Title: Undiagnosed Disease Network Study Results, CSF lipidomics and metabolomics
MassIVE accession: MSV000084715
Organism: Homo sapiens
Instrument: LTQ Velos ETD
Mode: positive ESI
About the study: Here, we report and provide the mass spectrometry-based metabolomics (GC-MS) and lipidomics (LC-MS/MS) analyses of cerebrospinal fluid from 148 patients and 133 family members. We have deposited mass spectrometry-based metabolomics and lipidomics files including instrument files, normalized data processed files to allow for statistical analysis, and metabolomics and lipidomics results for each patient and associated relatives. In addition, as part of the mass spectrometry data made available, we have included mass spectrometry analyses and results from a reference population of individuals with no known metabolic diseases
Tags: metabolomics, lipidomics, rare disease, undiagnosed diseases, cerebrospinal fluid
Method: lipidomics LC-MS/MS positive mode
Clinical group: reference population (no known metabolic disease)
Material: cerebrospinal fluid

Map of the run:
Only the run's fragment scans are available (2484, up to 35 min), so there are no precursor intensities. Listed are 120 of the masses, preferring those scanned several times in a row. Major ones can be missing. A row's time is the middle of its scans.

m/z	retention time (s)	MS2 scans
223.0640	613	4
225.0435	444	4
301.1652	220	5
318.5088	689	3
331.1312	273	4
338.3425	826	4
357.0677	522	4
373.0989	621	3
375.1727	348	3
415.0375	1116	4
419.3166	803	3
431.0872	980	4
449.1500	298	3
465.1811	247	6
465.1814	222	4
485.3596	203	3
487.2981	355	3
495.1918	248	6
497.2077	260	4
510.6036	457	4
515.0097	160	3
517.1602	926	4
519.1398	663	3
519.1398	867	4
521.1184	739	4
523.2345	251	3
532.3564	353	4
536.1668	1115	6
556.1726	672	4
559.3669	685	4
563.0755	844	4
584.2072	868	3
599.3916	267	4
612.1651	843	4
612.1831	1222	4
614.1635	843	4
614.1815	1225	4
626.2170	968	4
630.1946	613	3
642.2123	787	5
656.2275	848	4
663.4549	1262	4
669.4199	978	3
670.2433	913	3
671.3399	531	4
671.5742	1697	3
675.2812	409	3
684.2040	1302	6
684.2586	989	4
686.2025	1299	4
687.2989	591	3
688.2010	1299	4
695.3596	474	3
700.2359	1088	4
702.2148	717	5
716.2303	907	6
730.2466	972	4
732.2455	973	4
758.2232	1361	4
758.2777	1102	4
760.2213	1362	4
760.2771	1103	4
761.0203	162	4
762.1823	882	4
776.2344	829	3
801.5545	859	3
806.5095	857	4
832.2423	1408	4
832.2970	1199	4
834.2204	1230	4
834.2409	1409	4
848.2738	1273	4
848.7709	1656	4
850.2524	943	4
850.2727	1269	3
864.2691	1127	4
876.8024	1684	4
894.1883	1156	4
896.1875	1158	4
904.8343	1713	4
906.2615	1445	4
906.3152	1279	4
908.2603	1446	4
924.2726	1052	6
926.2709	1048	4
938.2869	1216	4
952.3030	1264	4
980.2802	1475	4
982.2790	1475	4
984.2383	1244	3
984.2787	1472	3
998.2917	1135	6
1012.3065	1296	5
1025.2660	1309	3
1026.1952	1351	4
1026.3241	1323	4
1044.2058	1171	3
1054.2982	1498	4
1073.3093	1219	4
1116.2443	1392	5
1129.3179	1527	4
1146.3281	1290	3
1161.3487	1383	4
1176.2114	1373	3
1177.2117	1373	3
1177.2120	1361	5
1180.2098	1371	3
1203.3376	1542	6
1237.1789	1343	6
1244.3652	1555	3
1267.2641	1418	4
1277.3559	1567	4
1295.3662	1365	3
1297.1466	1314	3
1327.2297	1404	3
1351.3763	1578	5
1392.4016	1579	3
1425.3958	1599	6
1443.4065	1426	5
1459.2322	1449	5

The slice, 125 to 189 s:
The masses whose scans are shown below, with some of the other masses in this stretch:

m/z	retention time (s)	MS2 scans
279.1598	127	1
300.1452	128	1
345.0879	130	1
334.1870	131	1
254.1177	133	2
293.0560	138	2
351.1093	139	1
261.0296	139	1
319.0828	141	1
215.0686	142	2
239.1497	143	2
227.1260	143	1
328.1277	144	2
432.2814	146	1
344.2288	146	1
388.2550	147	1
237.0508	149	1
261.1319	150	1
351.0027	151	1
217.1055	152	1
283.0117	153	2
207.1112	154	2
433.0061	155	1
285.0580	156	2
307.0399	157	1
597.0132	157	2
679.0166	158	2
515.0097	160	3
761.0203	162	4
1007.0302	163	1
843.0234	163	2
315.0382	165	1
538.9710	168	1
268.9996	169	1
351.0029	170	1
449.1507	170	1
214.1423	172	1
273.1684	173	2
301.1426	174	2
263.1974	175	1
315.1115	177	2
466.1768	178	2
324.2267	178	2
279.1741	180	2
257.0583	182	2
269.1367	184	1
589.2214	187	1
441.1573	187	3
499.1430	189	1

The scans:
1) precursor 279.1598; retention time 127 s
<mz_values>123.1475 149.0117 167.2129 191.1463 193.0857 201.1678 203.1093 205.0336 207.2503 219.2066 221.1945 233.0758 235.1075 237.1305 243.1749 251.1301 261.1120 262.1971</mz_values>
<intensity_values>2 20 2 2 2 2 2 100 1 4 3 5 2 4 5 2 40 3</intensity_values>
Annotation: Composition C16H23O4+; not identified further. This scan alone may not settle the call. Some main peaks are unassigned, so the spectrum may be mixed.

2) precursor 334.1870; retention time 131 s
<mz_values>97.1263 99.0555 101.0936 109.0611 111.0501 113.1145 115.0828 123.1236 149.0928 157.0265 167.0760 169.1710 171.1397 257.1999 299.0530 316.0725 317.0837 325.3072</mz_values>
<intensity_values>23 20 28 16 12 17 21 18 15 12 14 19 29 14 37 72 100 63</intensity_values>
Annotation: Low-mass fragments fit 169.1710 C10H21N2+, 149.0928 C5H13N2O3+, 99.0555 C4H7N2O+. No formula scored well. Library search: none.

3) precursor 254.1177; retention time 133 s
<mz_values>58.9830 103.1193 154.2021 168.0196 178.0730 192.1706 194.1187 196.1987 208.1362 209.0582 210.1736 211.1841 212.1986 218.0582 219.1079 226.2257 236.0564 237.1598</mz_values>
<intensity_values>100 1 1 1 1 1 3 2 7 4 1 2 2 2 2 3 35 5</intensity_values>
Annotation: Tentative composition C16H16NO2+. This scan alone may not settle the call. Some main peaks are unassigned, so the spectrum may be mixed.

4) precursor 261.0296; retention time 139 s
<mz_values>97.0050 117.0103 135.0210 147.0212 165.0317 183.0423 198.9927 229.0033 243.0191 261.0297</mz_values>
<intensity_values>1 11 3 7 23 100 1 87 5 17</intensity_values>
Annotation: Likely metal adduct ion. Confidence 0.72.

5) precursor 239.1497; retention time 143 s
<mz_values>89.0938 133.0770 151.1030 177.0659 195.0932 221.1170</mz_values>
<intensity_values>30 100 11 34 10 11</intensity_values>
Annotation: Tentative composition C10H23O6+. This scan alone may not settle the call. Some main peaks are unassigned, so the spectrum may be mixed.

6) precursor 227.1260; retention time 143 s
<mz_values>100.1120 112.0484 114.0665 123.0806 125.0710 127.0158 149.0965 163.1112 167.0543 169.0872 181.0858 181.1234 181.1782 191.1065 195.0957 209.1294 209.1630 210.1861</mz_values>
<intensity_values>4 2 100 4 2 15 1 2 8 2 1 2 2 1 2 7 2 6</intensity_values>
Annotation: Possibly a dimer of the ion at 114.0665. Low-mass fragments fit 114.0665 C4H8N3O+. Tentative formulas, best first: C8H15N6O2+, score 0.11. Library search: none.

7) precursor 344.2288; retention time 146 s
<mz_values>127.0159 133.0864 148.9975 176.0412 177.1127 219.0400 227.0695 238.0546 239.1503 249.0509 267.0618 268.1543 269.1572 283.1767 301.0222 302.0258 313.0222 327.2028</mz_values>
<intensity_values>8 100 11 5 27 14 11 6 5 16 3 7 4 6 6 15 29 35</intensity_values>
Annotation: Likely heptaethylene glycol, OCCOCCOCCOCCOCCOCCOCCO (C14H30O8, [M+NH4]+). This scan alone may not settle the call. Confidence 0.85.
Peak formulas, by exact mass:
- 133.0864 = C6H13O3+ (*CCOCCOCCO)
- 177.1127 = C8H17O4+ (*CCOCCOCCOCCO)
- 239.1503 = C10H23O6+ (*OCCOCCOCCOCCOCCO)
- 283.1767 = C12H27O7+ (*OCCOCCOCCOCCOCCOCCO)
- 327.2028 = C14H31O8+ (loss of NH3)
Ranked candidates for C14H30O8 [M+NH4]+:
- heptaethylene glycol, OCCOCCOCCOCCOCCOCCOCCO (0.85)
- something else (0.15)

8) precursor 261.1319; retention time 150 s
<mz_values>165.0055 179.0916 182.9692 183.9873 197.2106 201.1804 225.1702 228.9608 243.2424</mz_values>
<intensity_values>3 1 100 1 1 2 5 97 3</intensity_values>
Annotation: Tentative composition C10H22NaO6+. This ion alone may not settle the call. Some main peaks are unassigned, so the spectrum may be mixed.

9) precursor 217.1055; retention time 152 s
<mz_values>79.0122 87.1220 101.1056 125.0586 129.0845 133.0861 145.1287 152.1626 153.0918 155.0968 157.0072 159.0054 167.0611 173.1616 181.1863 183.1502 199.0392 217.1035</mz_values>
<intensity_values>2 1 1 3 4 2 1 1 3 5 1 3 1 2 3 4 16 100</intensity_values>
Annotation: Low-mass fragments fit 133.0861 C6H13O3+. No formula scored well. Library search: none.

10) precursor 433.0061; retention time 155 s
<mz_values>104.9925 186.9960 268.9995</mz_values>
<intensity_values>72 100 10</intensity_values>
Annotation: Likely salt cluster ion: C10H15O10Na6+. Confidence 0.87.

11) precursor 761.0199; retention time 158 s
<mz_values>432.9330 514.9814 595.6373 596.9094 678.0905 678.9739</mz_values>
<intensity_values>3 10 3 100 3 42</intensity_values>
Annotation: Likely salt cluster ion: C18H27O18Na10+. This scan alone may not settle the call. Confidence 0.84.

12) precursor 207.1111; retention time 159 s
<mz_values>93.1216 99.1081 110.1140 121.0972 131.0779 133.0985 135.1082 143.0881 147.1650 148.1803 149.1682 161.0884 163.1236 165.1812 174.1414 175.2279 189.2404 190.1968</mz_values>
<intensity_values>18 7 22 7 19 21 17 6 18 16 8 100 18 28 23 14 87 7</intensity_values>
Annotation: No formula scored well. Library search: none.

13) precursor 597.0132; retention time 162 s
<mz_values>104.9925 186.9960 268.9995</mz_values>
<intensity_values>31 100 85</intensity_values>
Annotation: Likely salt cluster ion: C14H21O14Na8+. Confidence 0.94.

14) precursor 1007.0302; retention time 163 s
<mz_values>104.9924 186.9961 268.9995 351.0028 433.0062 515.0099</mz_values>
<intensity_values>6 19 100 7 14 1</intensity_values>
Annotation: Likely salt cluster ion: C24H36O24Na13+. Confidence 0.54.

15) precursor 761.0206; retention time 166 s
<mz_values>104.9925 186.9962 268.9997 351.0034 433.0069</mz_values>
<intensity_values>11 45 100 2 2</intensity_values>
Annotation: Likely salt cluster ion: C18H27O18Na10+. Confidence 0.85.

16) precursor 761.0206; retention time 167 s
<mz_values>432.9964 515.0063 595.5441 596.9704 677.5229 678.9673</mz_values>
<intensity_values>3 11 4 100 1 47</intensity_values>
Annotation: Likely salt cluster ion: C18H27O18Na10+. This scan alone may not settle the call. Confidence 0.84.

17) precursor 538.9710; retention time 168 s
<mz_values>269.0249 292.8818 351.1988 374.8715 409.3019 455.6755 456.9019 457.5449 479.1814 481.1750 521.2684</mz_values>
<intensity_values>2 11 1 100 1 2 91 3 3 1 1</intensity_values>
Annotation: Likely inorganic or metal-containing ion. This scan alone may not settle the call. Confidence 0.78.

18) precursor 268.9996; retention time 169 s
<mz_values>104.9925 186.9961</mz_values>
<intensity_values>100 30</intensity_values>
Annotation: Likely salt cluster ion: C6H9O6Na4+. Confidence 0.97.

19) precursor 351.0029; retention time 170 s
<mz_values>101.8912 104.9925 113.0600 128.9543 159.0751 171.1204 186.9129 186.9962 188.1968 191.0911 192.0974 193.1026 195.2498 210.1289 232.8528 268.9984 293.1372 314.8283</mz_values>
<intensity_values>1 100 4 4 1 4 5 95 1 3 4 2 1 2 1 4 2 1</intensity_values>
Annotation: Likely salt cluster ion: C8H12O8Na5+. Confidence 0.97.

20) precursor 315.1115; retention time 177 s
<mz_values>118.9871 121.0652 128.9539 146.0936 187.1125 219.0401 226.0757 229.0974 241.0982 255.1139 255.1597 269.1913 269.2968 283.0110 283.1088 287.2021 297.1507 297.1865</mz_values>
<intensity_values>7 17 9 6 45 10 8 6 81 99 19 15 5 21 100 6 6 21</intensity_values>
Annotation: Low-mass fragments fit 121.0652 C8H9O+. No formula scored well. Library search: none.

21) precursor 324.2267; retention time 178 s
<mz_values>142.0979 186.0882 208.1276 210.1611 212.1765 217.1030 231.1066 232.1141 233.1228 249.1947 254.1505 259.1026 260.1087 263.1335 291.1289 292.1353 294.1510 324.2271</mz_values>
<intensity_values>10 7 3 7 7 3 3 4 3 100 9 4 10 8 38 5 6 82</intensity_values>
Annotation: Neutral losses: C2H5NO2 to 249.1947. Low-mass fragments fit 142.0979 C6H12N3O+. No formula scored well. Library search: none.

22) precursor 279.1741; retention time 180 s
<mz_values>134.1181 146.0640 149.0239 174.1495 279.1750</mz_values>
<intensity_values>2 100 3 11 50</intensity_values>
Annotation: Tentative composition C20H23O+. Possibly formed in the source. Some main peaks are unassigned, so the spectrum may be mixed.

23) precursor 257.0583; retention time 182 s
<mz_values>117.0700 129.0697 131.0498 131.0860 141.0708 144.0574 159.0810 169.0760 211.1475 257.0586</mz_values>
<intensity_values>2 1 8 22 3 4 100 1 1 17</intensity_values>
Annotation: Neutral losses: H3PO4 to 159.0810. Low-mass fragments fit 131.0860 C10H11+. Tentative formulas, best first: C11H14O5P+, score 0.41; C12H14ClO4+, score 0.17. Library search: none.

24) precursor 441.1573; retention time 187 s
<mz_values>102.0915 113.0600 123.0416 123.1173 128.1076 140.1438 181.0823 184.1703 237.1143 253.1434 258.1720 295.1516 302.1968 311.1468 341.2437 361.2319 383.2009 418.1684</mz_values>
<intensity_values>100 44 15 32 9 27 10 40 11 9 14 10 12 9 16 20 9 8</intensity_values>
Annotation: Low-mass fragments fit 140.1438 C9H18N+, 128.1076 C7H14NO+, 123.1173 C9H15+, 113.0600 C6H9O2+, 102.0915 C5H12NO+. No formula scored well. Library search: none.

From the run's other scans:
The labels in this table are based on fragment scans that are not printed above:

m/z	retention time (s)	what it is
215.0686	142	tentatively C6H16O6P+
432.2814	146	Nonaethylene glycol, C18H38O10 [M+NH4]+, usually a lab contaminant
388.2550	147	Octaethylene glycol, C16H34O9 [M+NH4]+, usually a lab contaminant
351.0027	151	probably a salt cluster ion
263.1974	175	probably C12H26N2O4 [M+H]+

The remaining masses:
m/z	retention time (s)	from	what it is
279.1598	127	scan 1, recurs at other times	probably C16H23O4+ (the spectrum may be mixed) (perhaps background, or a peak's tail)
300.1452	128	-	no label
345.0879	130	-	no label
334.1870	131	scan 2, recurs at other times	no label (perhaps background, or a peak's tail)
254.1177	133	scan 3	tentatively C16H16NO2+ (the spectrum may be mixed)
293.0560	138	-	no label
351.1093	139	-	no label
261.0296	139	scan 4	probably a metal adduct ion
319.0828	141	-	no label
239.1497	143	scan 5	tentatively C10H23O6+ (the spectrum may be mixed)
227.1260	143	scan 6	no label
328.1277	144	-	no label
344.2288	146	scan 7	likely heptaethylene glycol, C14H30O8 [M+NH4]+, usually a lab contaminant
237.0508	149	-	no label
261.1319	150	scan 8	tentatively C10H22NaO6+ (the spectrum may be mixed)
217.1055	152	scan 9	no label
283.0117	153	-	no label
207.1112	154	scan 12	no label
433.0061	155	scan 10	probably a salt cluster ion
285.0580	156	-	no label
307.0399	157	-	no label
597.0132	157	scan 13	probably a salt cluster ion
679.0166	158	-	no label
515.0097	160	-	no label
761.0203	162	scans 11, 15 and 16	probably a salt cluster ion
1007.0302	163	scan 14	probably a salt cluster ion
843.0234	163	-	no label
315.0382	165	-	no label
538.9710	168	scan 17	probably an inorganic or metal-containing ion
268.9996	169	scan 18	probably a salt cluster ion
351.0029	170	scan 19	probably a salt cluster ion
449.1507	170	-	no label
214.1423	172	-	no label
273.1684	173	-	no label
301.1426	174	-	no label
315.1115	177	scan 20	no label
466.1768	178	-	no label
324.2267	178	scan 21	no label
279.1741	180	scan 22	tentatively C20H23O+ (the spectrum may be mixed)
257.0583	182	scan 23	no label
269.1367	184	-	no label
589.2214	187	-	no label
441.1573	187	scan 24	no label
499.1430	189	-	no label